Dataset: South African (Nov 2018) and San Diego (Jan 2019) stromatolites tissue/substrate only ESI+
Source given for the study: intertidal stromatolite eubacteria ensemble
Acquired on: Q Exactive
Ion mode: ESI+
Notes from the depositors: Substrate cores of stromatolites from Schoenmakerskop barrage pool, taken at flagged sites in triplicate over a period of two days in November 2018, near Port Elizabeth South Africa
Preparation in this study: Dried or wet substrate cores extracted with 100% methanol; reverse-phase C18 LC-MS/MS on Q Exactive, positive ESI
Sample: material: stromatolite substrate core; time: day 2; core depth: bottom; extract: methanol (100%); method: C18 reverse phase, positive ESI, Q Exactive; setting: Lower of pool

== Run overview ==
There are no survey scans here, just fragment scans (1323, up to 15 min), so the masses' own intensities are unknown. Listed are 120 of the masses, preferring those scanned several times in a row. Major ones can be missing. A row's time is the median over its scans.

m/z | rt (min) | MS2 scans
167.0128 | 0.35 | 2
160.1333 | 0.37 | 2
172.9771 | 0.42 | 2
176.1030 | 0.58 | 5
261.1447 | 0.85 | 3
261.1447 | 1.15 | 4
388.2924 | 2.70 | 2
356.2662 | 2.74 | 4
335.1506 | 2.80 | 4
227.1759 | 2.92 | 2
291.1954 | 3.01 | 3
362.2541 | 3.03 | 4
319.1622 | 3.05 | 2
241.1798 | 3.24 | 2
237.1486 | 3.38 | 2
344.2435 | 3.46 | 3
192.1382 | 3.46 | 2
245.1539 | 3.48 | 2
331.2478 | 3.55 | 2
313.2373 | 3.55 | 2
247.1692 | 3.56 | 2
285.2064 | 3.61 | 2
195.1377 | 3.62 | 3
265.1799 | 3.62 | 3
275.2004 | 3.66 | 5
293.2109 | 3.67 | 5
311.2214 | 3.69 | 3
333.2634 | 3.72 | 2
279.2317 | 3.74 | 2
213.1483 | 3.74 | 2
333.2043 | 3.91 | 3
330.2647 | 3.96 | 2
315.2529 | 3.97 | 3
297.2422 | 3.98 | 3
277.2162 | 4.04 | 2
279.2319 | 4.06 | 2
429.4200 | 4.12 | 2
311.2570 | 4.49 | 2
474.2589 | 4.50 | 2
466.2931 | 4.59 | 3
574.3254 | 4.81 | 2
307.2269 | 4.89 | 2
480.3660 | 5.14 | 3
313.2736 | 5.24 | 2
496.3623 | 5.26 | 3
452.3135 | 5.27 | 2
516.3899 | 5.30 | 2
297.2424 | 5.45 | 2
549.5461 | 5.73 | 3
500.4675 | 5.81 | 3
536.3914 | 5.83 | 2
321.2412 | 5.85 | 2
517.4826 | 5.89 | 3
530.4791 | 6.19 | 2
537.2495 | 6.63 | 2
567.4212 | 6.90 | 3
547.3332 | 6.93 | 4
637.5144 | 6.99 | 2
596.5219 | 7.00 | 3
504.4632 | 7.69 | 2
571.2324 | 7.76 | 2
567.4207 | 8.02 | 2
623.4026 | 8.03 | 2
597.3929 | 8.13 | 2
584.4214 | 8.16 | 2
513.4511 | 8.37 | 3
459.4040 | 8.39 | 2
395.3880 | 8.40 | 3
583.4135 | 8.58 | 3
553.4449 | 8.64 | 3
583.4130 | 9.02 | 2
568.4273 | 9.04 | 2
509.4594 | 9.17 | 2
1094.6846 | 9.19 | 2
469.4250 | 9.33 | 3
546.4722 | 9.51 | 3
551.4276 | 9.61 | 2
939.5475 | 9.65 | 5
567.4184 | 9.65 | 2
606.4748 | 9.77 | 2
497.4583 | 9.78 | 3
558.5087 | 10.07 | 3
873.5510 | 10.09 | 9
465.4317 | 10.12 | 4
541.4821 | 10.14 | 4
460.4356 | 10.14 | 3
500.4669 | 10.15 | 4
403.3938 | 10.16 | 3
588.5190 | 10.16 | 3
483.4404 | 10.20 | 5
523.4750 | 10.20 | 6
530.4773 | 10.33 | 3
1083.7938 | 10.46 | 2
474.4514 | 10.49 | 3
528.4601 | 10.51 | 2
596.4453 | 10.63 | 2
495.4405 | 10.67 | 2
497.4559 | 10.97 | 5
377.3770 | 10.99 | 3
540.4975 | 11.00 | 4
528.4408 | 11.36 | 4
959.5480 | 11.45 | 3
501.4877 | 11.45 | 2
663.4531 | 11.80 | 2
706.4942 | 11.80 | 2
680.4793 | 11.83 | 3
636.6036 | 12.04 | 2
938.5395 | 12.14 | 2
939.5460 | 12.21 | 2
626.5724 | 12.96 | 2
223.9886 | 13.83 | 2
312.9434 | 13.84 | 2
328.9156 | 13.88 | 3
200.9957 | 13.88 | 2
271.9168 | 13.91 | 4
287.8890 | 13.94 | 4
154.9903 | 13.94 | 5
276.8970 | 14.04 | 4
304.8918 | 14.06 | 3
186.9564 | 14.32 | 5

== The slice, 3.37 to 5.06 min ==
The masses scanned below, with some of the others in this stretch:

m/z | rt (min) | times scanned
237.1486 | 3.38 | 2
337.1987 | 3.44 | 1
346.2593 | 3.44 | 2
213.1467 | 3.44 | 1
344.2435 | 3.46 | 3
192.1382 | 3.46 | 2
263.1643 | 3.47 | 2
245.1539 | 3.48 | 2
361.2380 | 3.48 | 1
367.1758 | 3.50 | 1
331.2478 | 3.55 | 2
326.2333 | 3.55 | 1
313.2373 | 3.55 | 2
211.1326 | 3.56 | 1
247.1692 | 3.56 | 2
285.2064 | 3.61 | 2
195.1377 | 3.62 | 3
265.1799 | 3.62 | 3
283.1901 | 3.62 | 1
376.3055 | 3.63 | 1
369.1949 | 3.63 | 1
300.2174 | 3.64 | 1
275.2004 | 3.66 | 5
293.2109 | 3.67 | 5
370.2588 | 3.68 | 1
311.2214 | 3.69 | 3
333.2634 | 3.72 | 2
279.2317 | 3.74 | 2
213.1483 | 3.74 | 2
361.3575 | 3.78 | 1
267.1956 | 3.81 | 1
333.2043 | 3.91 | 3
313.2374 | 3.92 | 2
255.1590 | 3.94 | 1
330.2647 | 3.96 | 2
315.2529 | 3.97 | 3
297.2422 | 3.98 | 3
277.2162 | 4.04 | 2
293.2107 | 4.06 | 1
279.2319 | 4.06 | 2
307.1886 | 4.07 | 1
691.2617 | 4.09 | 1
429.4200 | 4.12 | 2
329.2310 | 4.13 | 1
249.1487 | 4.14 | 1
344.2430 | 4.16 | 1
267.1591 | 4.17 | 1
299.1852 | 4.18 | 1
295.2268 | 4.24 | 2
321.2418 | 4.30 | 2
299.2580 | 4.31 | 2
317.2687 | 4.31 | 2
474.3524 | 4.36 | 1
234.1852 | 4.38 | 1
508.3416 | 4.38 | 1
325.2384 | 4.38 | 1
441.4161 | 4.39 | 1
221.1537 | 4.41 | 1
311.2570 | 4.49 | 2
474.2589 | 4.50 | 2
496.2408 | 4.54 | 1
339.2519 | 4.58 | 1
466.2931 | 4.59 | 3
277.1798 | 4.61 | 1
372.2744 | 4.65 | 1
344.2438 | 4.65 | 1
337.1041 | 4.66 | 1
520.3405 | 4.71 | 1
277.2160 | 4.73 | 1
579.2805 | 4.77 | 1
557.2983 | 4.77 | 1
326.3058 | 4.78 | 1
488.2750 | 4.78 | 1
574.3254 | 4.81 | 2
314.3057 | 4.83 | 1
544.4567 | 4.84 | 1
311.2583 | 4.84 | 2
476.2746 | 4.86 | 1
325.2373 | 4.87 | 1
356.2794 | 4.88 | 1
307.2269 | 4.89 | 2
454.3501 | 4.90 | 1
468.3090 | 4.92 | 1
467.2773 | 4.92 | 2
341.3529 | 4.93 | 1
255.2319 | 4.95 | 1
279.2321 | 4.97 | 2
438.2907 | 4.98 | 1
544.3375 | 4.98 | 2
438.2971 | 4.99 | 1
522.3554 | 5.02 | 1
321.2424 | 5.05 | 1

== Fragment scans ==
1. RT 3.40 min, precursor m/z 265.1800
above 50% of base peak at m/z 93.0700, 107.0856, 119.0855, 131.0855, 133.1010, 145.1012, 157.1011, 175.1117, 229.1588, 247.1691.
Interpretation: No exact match. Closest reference: Verrucarol, CC1=CC2OC3CC(O)C(C)(C2(CO)CC1)C31CO1 ([M+H]+ 267.1591), shifted by -1.9793 (+CH2 -O). Formula C16H24O3, [M+H]+. The formula is firmer than the structure.
Peaks:
  93.0700 = C7H9+
  107.0856 = C8H11+
  119.0855 = C9H11+
  131.0855 = C10H11+
  133.1010 = C10H13+
  145.1012 = C11H13+
  175.1117 = C12H15O+ (C4H10O2 lost)
  229.1588 = C16H21O+ (2 H2O lost)
  247.1691 = C16H23O2+ (H2O lost)

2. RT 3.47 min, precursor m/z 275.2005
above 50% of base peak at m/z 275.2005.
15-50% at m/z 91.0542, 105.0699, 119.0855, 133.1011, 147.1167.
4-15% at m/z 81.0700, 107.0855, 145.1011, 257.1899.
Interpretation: The ion is C18H27O2+. Estimated probability 1.00. Likely class: Fatty Acyls. Possibly formed in the source.
Peaks:
  81.0700 = C6H9+
  91.0542 = C7H7+
  105.0699 = C8H9+
  107.0855 = C8H11+
  119.0855 = C9H11+
  133.1011 = C10H13+
  145.1011 = C11H13+
  147.1167 = C11H15+
  257.1899 = C18H25O+ (H2O lost)
  275.2005 = C18H27O2+ (precursor)

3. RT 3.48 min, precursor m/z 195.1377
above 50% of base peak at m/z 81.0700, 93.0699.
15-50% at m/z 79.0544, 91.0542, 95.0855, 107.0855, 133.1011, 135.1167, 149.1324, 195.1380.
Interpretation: The ion is C12H19O2+. Estimated probability 1.00.
Peaks:
  79.0544 = C6H7+
  81.0700 = C6H9+
  91.0542 = C7H7+
  93.0699 = C7H9+
  95.0855 = C7H11+
  107.0855 = C8H11+ (C4H8O2 lost)
  133.1011 = C10H13+ (C2H6O2 lost)
  135.1167 = C10H15+ (C2H4O2 lost)
  149.1324 = C11H17+ (CH2O2 lost)
  195.1380 = C12H19O2+ (precursor)

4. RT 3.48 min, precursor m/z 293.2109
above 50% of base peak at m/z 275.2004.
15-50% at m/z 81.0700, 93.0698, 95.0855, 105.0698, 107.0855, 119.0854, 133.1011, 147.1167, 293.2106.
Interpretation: The ion is C18H29O3+. Estimated probability 1.00.
Peaks:
  81.0700 = C6H9+
  93.0698 = C7H9+
  95.0855 = C7H11+
  105.0698 = C8H9+
  107.0855 = C8H11+
  119.0854 = C9H11+
  133.1011 = C10H13+
  147.1167 = C11H15+
  275.2004 = C18H27O2+ (H2O lost)
  293.2106 = C18H29O3+ (precursor)

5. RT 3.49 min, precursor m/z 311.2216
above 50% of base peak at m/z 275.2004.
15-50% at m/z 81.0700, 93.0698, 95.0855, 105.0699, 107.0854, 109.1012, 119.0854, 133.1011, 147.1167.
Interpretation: The ion is C18H31O4+. Estimated probability 1.00. Likely class: Fatty Acyls.
Peaks:
  81.0700 = C6H9+
  93.0698 = C7H9+
  95.0855 = C7H11+
  105.0699 = C8H9+
  107.0854 = C8H11+
  109.1012 = C8H13+
  119.0854 = C9H11+
  133.1011 = C10H13+
  147.1167 = C11H15+
  275.2004 = C18H27O2+ (2 H2O lost)

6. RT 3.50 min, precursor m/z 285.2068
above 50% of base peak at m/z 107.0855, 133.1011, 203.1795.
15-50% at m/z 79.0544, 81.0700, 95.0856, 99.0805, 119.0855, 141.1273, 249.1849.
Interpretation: Likely formula C16H28O4 ([M+H]+, ion C16H29O4+). Estimated probability 0.80.
Peaks:
  79.0544 = C6H7+
  81.0700 = C6H9+
  95.0856 = C7H11+
  99.0805 = C6H11O+
  107.0855 = C8H11+
  119.0855 = C9H11+
  133.1011 = C10H13+
  141.1273 = C9H17O+
  203.1795 = C15H23+
  249.1849 = C16H25O2+ (2 H2O lost)

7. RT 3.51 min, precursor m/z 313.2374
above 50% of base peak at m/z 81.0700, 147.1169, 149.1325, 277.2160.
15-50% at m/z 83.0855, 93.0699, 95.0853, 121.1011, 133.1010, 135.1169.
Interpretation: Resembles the [M+H-H2O]+ spectrum of FA 18:2;O3 (m/z 311.2217); the precursor differs by +H2. That gives C18H33O4+. Suggests two more hydrogens (a reduced form). The scaffold is a hypothesis.
Peaks:
  81.0700 = C6H9+
  83.0855 = C6H11+
  93.0699 = C7H9+
  95.0853 = C7H11+
  133.1010 = C10H13+
  135.1169 = C10H15+
  147.1169 = C11H15+
  149.1325 = C11H17+
  277.2160 = C18H29O2+ (2 H2O lost)

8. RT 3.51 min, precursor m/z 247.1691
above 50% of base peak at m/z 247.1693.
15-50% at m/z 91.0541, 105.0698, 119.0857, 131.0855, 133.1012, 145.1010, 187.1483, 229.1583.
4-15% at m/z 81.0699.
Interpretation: Appears at about the same time as scan 1, and together they fit one molecule, C16H24O3, as [M+H]+ there and [M+H-H2O]+ here. The ion is then C16H23O2+.
Peaks:
  81.0699 = C6H9+
  91.0541 = C7H7+
  105.0698 = C8H9+
  119.0857 = C9H11+
  131.0855 = C10H11+
  133.1012 = C10H13+
  145.1010 = C11H13+
  187.1483 = C14H19+ (C2H4O2 lost)
  229.1583 = C16H21O+ (H2O lost)
  247.1693 = C16H23O2+ (precursor)

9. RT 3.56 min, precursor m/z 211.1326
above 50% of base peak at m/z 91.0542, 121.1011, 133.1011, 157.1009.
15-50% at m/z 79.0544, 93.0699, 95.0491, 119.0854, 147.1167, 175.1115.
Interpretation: Likely formula C12H18O3 ([M+H]+, ion C12H19O3+). Estimated probability 0.72.
Peaks:
  79.0544 = C6H7+
  91.0542 = C7H7+
  93.0699 = C7H9+
  95.0491 = C6H7O+
  119.0854 = C9H11+ (C3H8O3 lost)
  133.1011 = C10H13+ (C2H6O3 lost)
  147.1167 = C11H15+ (CH2O2 + H2O lost)
  157.1009 = C12H13+ (3 H2O lost)
  175.1115 = C12H15O+ (2 H2O lost)

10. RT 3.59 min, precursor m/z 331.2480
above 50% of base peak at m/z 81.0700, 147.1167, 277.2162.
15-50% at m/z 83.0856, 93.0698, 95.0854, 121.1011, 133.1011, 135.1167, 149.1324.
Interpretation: Level 3: related to the [M+H]+ ion of 13,14-dihydro Prostaglandin E1, CCCCCC(O)CCC1C(O)CC(=O)C1CCCCCCC(=O)O, with -C2H2 (-26.0157 Da). That gives C18H34O5 ([M+H]+). The scaffold is a hypothesis.
Peaks:
  81.0700 = C6H9+
  83.0856 = C6H11+
  93.0698 = C7H9+
  95.0854 = C7H11+
  133.1011 = C10H13+
  135.1167 = C10H15+
  147.1167 = C11H15+
  149.1324 = C11H17+
  277.2162 = C18H29O2+ (3 H2O lost)

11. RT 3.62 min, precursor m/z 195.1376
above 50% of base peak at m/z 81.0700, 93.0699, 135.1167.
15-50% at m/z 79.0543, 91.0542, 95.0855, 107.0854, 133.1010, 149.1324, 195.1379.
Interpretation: The ion is C12H19O2+. Estimated probability 1.00.
Peaks:
  79.0543 = C6H7+
  81.0700 = C6H9+
  91.0542 = C7H7+
  93.0699 = C7H9+
  95.0855 = C7H11+
  107.0854 = C8H11+ (C4H8O2 lost)
  133.1010 = C10H13+ (C2H6O2 lost)
  135.1167 = C10H15+ (C2H4O2 lost)
  149.1324 = C11H17+ (CH2O2 lost)
  195.1379 = C12H19O2+ (precursor)

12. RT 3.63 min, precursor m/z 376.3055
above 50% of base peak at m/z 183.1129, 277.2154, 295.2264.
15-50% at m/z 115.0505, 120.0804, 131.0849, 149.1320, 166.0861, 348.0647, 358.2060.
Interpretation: Tentative composition C20H42NO5+. Estimated probability 0.68.
Peaks:
  131.0849 = C10H11+
  149.1320 = C11H17+
  166.0861 = C9H12NO2+
  277.2154 = C18H29O2+
  295.2264 = C18H31O3+

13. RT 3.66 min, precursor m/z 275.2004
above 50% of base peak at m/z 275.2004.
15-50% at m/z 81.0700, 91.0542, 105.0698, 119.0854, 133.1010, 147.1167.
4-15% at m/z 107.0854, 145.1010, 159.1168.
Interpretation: The ion is C18H27O2+. Possibly formed in the source. Estimated probability 1.00.
Peaks:
  81.0700 = C6H9+
  91.0542 = C7H7+
  105.0698 = C8H9+
  107.0854 = C8H11+
  119.0854 = C9H11+
  133.1010 = C10H13+
  145.1010 = C11H13+
  147.1167 = C11H15+
  159.1168 = C12H15+
  275.2004 = C18H27O2+ (precursor)

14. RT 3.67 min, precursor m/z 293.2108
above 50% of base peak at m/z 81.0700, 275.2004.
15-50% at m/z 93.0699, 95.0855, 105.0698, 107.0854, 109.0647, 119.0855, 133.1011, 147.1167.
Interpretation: The ion is C18H29O3+. Estimated probability 1.00. Likely class: Fatty Acyls.
Peaks:
  81.0700 = C6H9+
  93.0699 = C7H9+
  95.0855 = C7H11+
  105.0698 = C8H9+
  107.0854 = C8H11+
  109.0647 = C7H9O+
  119.0855 = C9H11+
  133.1011 = C10H13+
  147.1167 = C11H15+
  275.2004 = C18H27O2+ (H2O lost)

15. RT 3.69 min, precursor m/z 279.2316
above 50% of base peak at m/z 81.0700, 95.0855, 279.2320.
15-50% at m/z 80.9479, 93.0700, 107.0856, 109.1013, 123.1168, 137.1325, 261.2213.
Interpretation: [M+H]+ of C18H30O2. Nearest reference: FA 18:3; the fit is partial. Double-bond position and branching are not determined. (fatty acid).
Peaks:
  81.0700 = C6H9+
  93.0700 = C7H9+
  95.0855 = C7H11+
  107.0856 = C8H11+
  109.1013 = C8H13+
  123.1168 = C9H15+
  137.1325 = C10H17+
  261.2213 = C18H29O+ (H2O lost)
  279.2320 = C18H31O2+ (precursor)

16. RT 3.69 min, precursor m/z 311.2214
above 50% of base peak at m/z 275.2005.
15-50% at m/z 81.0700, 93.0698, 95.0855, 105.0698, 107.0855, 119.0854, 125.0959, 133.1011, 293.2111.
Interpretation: The ion is C18H31O4+. Estimated probability 1.00. Likely class: Fatty Acyls.
Peaks:
  81.0700 = C6H9+
  93.0698 = C7H9+
  95.0855 = C7H11+
  105.0698 = C8H9+
  107.0855 = C8H11+
  119.0854 = C9H11+
  125.0959 = C8H13O+
  133.1011 = C10H13+
  275.2005 = C18H27O2+ (2 H2O lost)
  293.2111 = C18H29O3+ (H2O lost)

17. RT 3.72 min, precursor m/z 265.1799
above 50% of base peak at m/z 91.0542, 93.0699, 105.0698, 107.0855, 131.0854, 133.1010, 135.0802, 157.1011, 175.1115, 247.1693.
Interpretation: The ion is C16H25O3+. Estimated probability 1.00.
Peaks:
  91.0542 = C7H7+
  93.0699 = C7H9+
  105.0698 = C8H9+
  107.0855 = C8H11+
  131.0854 = C10H11+
  133.1010 = C10H13+
  135.0802 = C9H11O+
  175.1115 = C12H15O+ (C4H10O2 lost)
  247.1693 = C16H23O2+ (H2O lost)

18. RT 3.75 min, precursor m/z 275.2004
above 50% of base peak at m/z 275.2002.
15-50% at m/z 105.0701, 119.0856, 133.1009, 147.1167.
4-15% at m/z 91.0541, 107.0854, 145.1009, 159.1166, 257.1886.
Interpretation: The ion is C18H27O2+. Estimated probability 1.00. Likely class: Fatty Acyls. Possibly formed in the source.
Peaks:
  91.0541 = C7H7+
  105.0701 = C8H9+
  107.0854 = C8H11+
  119.0856 = C9H11+
  133.1009 = C10H13+
  145.1009 = C11H13+
  147.1167 = C11H15+
  159.1166 = C12H15+
  275.2002 = C18H27O2+ (precursor)

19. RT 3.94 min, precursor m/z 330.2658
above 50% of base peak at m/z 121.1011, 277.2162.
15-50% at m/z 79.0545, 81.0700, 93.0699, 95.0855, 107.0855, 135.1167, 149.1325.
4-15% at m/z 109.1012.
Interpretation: By mass alone: 109.1012 C8H13+, 107.0855 C8H11+, 95.0855 C7H11+, 93.0699 C7H9+, 81.0700 C6H9+, 79.0545 C6H7+.

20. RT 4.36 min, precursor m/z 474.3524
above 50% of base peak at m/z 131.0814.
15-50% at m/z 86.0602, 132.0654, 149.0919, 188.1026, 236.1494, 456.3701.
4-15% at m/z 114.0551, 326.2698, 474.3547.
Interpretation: Likely formula C24H47N3O6 ([M+H]+, ion C24H48N3O6+). Estimated probability 0.95. Likely class: Carboxylic acids and derivatives.
Peaks:
  86.0602 = C4H8NO+
  114.0551 = C5H8NO2+
  131.0814 = C5H11N2O2+
  132.0654 = C5H10NO3+
  149.0919 = C5H13N2O3+
  188.1026 = C7H14N3O3+
  236.1494 = C10H22NO5+
  326.2698 = C19H36NO3+
  474.3547 = C24H48N3O6+ (precursor)

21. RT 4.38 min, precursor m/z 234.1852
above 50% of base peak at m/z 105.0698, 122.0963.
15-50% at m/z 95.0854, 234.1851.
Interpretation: Likely formula C15H23NO ([M+H]+, ion C15H24NO+). Estimated probability 0.99. Likely class: Fatty Acyls.
Peaks:
  95.0854 = C7H11+
  105.0698 = C8H9+
  122.0963 = C8H12N+
  234.1851 = C15H24NO+ (precursor)

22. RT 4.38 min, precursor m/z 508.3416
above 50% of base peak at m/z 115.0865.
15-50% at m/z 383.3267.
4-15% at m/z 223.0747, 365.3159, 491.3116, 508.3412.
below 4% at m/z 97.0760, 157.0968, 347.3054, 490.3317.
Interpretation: Likely formula C24H49N3O6S ([M+H]+, ion C24H50N3O6S+). Estimated probability 0.98.
Peaks:
  115.0865 = C5H11N2O+
  365.3159 = C22H41N2O2+
  383.3267 = C22H43N2O3+
  508.3412 = C24H50N3O6S+ (precursor)

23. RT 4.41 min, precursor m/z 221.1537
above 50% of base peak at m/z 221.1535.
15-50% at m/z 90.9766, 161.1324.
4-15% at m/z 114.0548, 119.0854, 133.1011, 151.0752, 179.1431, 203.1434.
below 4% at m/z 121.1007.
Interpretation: The ion is C14H21O2+. Estimated probability 1.00.
Peaks:
  119.0854 = C9H11+
  133.1011 = C10H13+ (C4H8O2 lost)
  151.0752 = C9H11O2+ (C5H10 lost)
  161.1324 = C12H17+ (C2H4O2 lost)
  179.1431 = C12H19O+ (C2H2O lost)
  203.1434 = C14H19O+ (H2O lost)
  221.1535 = C14H21O2+ (precursor)

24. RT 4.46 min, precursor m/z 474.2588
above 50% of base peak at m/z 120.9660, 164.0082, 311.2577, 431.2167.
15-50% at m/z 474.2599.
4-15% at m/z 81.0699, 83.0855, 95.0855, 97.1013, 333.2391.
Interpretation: Likely formula C21H42NO7P ([M+Na]+, ion C21H42NNaO7P+). Estimated probability 0.99. Likely class: Glycerophospholipids.
Peaks:
  81.0699 = C6H9+
  83.0855 = C6H11+
  95.0855 = C7H11+
  97.1013 = C7H13+
  164.0082 = C2H8NNaO4P+
  311.2577 = C19H35O3+
  333.2391 = C19H34NaO3+
  431.2167 = C19H37NaO7P+ (C2H5N lost)
  474.2599 = C21H42NNaO7P+ (precursor)

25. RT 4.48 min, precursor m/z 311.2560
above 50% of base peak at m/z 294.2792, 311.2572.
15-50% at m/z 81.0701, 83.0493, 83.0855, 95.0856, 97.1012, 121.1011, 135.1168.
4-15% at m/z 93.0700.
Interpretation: By mass alone: 97.1012 C7H13+, 95.0856 C7H11+, 93.0700 C7H9+, 83.0855 C6H11+, 83.0493 C5H7O+, 81.0701 C6H9+.

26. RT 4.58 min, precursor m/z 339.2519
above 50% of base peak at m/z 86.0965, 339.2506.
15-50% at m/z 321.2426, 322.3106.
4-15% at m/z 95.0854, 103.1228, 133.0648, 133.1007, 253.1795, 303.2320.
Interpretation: By mass alone: 103.1228 C5H15N2+, 86.0965 C5H12N+.

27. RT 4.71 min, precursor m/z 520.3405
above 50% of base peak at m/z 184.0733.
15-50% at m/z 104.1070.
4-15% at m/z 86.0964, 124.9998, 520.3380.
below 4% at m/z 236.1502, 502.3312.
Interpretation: Lipid: LPC 18:2 (C26H50NO7P, [M+H]+). Double-bond position and branching are not determined.
Peaks:
  86.0964 = C5H12N+
  104.1070 = C5H14NO+
  124.9998 = C2H6O4P+
  184.0733 = C5H15NO4P+
  520.3380 = C26H51NO7P+ (precursor)

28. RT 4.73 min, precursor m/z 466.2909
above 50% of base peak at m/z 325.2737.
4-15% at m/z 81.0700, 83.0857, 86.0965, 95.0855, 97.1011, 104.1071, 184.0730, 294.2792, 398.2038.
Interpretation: The ion is C22H45NO7P+. Estimated probability 1.00. Likely class: Glycerophospholipids.
Peaks:
  81.0700 = C6H9+
  83.0857 = C6H11+
  86.0965 = C5H12N+
  95.0855 = C7H11+
  97.1011 = C7H13+
  104.1071 = C5H14NO+
  184.0730 = C5H15NO4P+
  294.2792 = C19H36NO+
  325.2737 = C20H37O3+

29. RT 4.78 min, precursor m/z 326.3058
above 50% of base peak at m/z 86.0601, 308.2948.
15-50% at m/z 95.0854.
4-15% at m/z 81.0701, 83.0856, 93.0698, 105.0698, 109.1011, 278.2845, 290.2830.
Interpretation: Tentatively the lipid SPB 20:2;O2 (C20H39NO2, [M+H]+). Estimated probability 0.76.
Peaks:
  81.0701 = C6H9+
  83.0856 = C6H11+
  86.0601 = C4H8NO+
  93.0698 = C7H9+
  95.0854 = C7H11+
  105.0698 = C8H9+
  109.1011 = C8H13+
  278.2845 = C19H36N+ (CH4O2 lost)
  308.2948 = C20H38NO+ (H2O lost)

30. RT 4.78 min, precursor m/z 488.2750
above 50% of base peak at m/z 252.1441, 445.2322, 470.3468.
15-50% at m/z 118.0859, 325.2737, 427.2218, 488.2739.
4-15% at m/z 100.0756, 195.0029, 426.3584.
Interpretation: Likely the lipid LPE 17:1 (C22H44NO7P, [M+Na]+). Estimated probability 0.81.
Peaks:
  100.0756 = C5H10NO+
  118.0859 = C5H12NO2+
  195.0029 = C3H9NaO6P+
  325.2737 = C20H37O3+
  427.2218 = C20H37NaO6P+ (C2H7NO lost)
  445.2322 = C20H39NaO7P+ (C2H5N lost)
  488.2739 = C22H44NNaO7P+ (precursor)

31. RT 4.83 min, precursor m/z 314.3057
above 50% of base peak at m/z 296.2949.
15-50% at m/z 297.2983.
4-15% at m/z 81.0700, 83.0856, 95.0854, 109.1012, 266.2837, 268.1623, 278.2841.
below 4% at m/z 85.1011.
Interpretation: Likely formula C19H39NO2 ([M+H]+, ion C19H40NO2+). Estimated probability 0.95.
Peaks:
  81.0700 = C6H9+
  83.0856 = C6H11+
  95.0854 = C7H11+
  109.1012 = C8H13+
  266.2837 = C18H36N+ (CH4O2 lost)
  278.2841 = C19H36N+ (2 H2O lost)
  296.2949 = C19H38NO+ (H2O lost)

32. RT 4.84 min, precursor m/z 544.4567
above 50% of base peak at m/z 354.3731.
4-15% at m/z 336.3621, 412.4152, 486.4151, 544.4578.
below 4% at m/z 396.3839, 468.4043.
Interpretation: Tentative composition C31H62NO6+. Estimated probability 0.81.
Peaks:
  336.3621 = C23H46N+
  354.3731 = C23H48NO+
  412.4152 = C26H54NO2+
  486.4151 = C28H56NO5+ (C3H6O lost)
  544.4578 = C31H62NO6+ (precursor)

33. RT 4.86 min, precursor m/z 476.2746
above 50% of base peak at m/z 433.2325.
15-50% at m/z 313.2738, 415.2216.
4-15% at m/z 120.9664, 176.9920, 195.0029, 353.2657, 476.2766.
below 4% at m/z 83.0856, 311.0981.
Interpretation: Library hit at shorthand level: LPE 16:0 | C21H44NO7P | [M+Na]+.
Peaks:
  176.9920 = C3H7NaO5P+
  195.0029 = C3H9NaO6P+
  313.2738 = C19H37O3+
  353.2657 = C19H38NaO4+
  415.2216 = C19H37NaO6P+ (C2H7NO lost)
  433.2325 = C19H39NaO7P+ (C2H5N lost)
  476.2766 = C21H44NNaO7P+ (precursor)

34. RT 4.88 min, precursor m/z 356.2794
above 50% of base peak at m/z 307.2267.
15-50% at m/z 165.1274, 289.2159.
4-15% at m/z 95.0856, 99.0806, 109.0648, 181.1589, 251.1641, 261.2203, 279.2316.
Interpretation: The ion is C20H38NO4+. Estimated probability 1.00.
Peaks:
  95.0856 = C7H11+
  99.0806 = C6H11O+
  109.0648 = C7H9O+
  165.1274 = C11H17O+
  181.1589 = C12H21O+
  261.2203 = C18H29O+
  279.2316 = C18H31O2+ (C2H7NO2 lost)
  289.2159 = C19H29O2+
  307.2267 = C19H31O3+

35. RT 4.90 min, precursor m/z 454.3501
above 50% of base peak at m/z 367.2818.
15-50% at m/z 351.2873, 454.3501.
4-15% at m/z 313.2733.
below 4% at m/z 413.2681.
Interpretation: Candidate ion formulas, none certain: C24H49NNaO5+, score 0.09.

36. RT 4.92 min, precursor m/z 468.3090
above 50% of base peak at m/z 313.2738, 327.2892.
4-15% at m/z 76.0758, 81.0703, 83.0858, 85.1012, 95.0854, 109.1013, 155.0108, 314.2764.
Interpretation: [M+H]+ of LPE 17:0, C22H46NO7P (rule-based lipid annotation).
Peaks:
  76.0758 = C3H10NO+
  81.0703 = C6H9+
  83.0858 = C6H11+
  85.1012 = C6H13+
  95.0854 = C7H11+
  109.1013 = C8H13+
  155.0108 = C3H8O5P+
  313.2738 = C19H37O3+
  327.2892 = C20H39O3+

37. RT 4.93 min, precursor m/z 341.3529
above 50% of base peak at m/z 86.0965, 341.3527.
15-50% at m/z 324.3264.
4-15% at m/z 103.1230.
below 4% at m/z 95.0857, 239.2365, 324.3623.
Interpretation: Likely formula C21H44N2O ([M+H]+, ion C21H45N2O+). Estimated probability 0.99. Likely class: Fatty Acyls.
Peaks:
  86.0965 = C5H12N+
  95.0857 = C7H11+
  103.1230 = C5H15N2+
  324.3264 = C21H42NO+ (NH3 lost)
  341.3527 = C21H45N2O+ (precursor)
Chance of each structure for C21H44N2O [M+H]+:
  N-(5-aminopentyl)hexadecanamide, CCCCCCCCCCCCCCCC(=O)NCCCCCN (in silico), p=0.11
  something else, p=0.89

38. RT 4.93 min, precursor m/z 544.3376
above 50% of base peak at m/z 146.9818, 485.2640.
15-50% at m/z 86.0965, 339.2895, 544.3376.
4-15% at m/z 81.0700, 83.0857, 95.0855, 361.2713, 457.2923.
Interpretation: Likely formula C26H52NO7P ([M+Na]+, ion C26H52NNaO7P+). Estimated probability 0.96. Likely class: Glycerophospholipids.
Peaks:
  81.0700 = C6H9+
  83.0857 = C6H11+
  86.0965 = C5H12N+
  95.0855 = C7H11+
  146.9818 = C2H5NaO4P+
  339.2895 = C21H39O3+
  361.2713 = C21H38NaO3+
  485.2640 = C23H43NaO7P+ (C3H9N lost)
  544.3376 = C26H52NNaO7P+ (precursor)

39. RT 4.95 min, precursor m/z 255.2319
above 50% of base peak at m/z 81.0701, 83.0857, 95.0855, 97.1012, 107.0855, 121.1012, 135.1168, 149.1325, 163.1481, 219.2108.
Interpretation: The ion is C16H31O2+. Estimated probability 1.00. Likely class: Fatty Acyls.
Peaks:
  81.0701 = C6H9+
  83.0857 = C6H11+
  95.0855 = C7H11+
  97.1012 = C7H13+
  107.0855 = C8H11+
  135.1168 = C10H15+
  219.2108 = C16H27+ (2 H2O lost)

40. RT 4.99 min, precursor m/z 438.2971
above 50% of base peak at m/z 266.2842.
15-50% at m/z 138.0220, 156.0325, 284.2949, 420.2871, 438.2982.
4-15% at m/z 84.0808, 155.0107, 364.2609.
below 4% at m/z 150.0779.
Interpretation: Likely the lipid LPE O-16:1 (C21H44NO6P, [M+H]+). Estimated probability 0.89.
Peaks:
  84.0808 = C5H10N+
  155.0107 = C3H8O5P+
  266.2842 = C18H36N+
  284.2949 = C18H38NO+
  364.2609 = C18H39NO4P+ (C3H6O2 lost)
  420.2871 = C21H43NO5P+ (H2O lost)
  438.2982 = C21H45NO6P+ (precursor)

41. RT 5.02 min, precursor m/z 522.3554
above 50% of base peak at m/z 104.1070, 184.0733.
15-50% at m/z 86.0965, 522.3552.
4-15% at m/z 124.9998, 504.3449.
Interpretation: Comes out with scan 38, and the two masses fit one molecule, C26H52NO7P, as [M+Na]+ there and [M+H]+ here. Lipid: LPC 18:1 (C26H52NO7P, [M+H]+). The chain is known only by its carbons and double bonds.
Peaks:
  86.0965 = C5H12N+
  104.1070 = C5H14NO+
  124.9998 = C2H6O4P+
  184.0733 = C5H15NO4P+
  504.3449 = C26H51NO6P+ (H2O lost)
  522.3552 = C26H53NO7P+ (precursor)

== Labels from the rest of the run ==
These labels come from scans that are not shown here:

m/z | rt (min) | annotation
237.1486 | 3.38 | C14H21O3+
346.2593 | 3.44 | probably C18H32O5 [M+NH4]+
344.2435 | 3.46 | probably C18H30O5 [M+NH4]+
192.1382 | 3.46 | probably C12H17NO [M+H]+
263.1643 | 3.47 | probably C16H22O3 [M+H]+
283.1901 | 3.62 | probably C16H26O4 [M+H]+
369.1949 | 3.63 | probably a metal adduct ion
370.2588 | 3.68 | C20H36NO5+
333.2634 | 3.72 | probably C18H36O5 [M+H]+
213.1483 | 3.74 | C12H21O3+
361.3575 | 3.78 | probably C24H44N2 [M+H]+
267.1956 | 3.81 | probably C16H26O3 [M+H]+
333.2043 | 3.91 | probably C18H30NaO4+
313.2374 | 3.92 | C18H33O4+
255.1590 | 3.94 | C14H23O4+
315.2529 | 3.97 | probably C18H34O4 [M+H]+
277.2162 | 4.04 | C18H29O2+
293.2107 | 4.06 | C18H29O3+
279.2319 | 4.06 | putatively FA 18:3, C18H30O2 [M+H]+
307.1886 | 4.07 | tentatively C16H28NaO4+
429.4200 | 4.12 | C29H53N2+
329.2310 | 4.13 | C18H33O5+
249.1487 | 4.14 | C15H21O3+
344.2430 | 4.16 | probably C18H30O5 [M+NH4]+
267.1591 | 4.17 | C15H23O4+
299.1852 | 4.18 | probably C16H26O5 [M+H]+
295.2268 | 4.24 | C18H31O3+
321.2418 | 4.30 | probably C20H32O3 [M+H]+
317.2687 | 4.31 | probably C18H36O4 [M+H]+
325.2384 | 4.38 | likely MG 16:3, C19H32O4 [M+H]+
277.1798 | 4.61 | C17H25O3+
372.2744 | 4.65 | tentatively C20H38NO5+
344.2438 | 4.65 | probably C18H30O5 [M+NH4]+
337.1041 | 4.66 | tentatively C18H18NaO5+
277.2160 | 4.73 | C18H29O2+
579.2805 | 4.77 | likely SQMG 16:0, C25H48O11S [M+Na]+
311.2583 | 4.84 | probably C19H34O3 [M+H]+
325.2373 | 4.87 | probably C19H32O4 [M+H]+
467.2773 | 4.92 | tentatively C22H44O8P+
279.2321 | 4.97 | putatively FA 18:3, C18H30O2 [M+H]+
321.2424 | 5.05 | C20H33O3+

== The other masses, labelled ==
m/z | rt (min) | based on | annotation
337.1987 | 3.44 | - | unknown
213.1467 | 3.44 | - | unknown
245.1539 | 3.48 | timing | probably [M+H-H2O]+ of the molecule that gives 263.1643 (C16H22O3)
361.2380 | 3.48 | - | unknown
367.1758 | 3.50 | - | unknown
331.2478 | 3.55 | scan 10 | probably C18H34O5 [M+H]+
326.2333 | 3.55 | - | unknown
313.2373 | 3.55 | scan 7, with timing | probably [M+H-H2O]+ of the molecule that gives 331.2478 (C18H34O5)
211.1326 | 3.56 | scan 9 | probably C12H18O3 [M+H]+
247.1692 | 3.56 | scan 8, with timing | probably [M+H-2H2O]+ of the molecule that gives 283.1901 (C16H26O4)
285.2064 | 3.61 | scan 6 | probably C16H28O4 [M+H]+
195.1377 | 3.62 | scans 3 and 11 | C12H19O2+
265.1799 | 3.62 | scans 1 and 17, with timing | probably [M+H-H2O]+ of the molecule that gives 283.1901 (C16H26O4)
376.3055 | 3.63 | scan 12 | tentatively C20H42NO5+
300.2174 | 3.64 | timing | probably [M+NH4]+ of the molecule that gives 283.1901 (C16H26O4)
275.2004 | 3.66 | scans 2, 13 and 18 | C18H27O2+
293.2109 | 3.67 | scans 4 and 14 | C18H29O3+
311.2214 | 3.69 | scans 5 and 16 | C18H31O4+
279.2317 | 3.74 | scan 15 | tentatively FA 18:3 or an isomer, C18H30O2 [M+H]+
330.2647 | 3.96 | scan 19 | unknown
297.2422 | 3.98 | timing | probably [M+H-H2O]+ of the molecule that gives 315.2529 (C18H34O4)
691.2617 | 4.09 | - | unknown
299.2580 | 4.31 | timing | probably [M+H-H2O]+ of the molecule that gives 317.2687 (C18H36O4)
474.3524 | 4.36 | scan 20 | probably C24H47N3O6 [M+H]+
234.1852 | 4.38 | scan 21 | probably C15H23NO [M+H]+
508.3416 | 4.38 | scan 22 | probably C24H49N3O6S [M+H]+
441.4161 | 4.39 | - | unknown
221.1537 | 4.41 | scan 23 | C14H21O2+
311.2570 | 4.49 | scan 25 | unknown
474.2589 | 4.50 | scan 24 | probably C21H42NO7P [M+Na]+
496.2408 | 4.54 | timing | probably [M+2Na-H]+ of the molecule that gives 474.2589 (C21H42NO7P)
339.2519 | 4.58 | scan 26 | unknown
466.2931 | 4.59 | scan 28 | C22H45NO7P+
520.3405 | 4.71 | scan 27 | LPC 18:2, C26H50NO7P [M+H]+
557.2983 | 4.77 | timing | probably [M+H]+ of the molecule that gives 579.2805 (likely SQMG 16:0)
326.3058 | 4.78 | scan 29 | tentatively SPB 20:2;O2, C20H39NO2 [M+H]+
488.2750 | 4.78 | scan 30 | likely LPE 17:1, C22H44NO7P [M+Na]+
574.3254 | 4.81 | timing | probably [M+NH4]+ of the molecule that gives 579.2805 (likely SQMG 16:0)
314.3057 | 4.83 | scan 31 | probably C19H39NO2 [M+H]+
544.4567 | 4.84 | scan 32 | tentatively C31H62NO6+
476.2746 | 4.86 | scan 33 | putatively LPE 16:0, C21H44NO7P [M+Na]+
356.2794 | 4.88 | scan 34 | C20H38NO4+
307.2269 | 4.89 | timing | probably [M+H-H2O]+ of the molecule that gives 325.2373 (C19H32O4)
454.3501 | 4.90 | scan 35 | unknown
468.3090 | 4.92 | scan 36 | LPE 17:0, C22H46NO7P [M+H]+
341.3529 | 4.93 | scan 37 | probably C21H44N2O [M+H]+
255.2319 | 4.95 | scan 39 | C16H31O2+
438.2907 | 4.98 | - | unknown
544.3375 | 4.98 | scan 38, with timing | probably [M+Na]+ of the molecule that gives 522.3554 (LPC 18:1)
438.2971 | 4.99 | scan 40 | likely LPE O-16:1, C21H44NO6P [M+H]+
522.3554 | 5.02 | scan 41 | LPC 18:1, C26H52NO7P [M+H]+

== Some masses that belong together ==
- At 3.47 min, 2 masses probably come from one molecule, C16H22O3: 263.1643 [M+H]+ and 245.1539 [M+H-H2O]+.
- At 3.55 min, 2 masses probably come from one molecule, C18H34O5: 331.2478 [M+H]+ and 313.2373 [M+H-H2O]+.
- At 3.62 min, 4 masses probably come from one molecule, C16H26O4: 283.1901 [M+H]+, 300.2174 [M+NH4]+, 265.1799 [M+H-H2O]+ and 247.1692 [M+H-2H2O]+.
- At 3.97 min, 2 masses probably come from one molecule, C18H34O4: 315.2529 [M+H]+ and 297.2422 [M+H-H2O]+.
- At 4.31 min, 2 masses probably come from one molecule, C18H36O4: 317.2687 [M+H]+ and 299.2580 [M+H-H2O]+.
- At 4.50 min, 2 masses probably come from one molecule, C21H42NO7P: 474.2589 [M+Na]+ and 496.2408 [M+2Na-H]+.
- At 4.77 min, 3 masses probably come from one molecule, likely SQMG 16:0 (C25H48O11S): 579.2805 [M+Na]+, 557.2983 [M+H]+ and 574.3254 [M+NH4]+.
- At 4.87 min, 2 masses probably come from one molecule, C19H32O4: 325.2373 [M+H]+ and 307.2269 [M+H-H2O]+.
- At 5.02 min, 2 masses probably come from one molecule, LPC 18:1 (C26H52NO7P): 522.3554 [M+H]+ and 544.3375 [M+Na]+.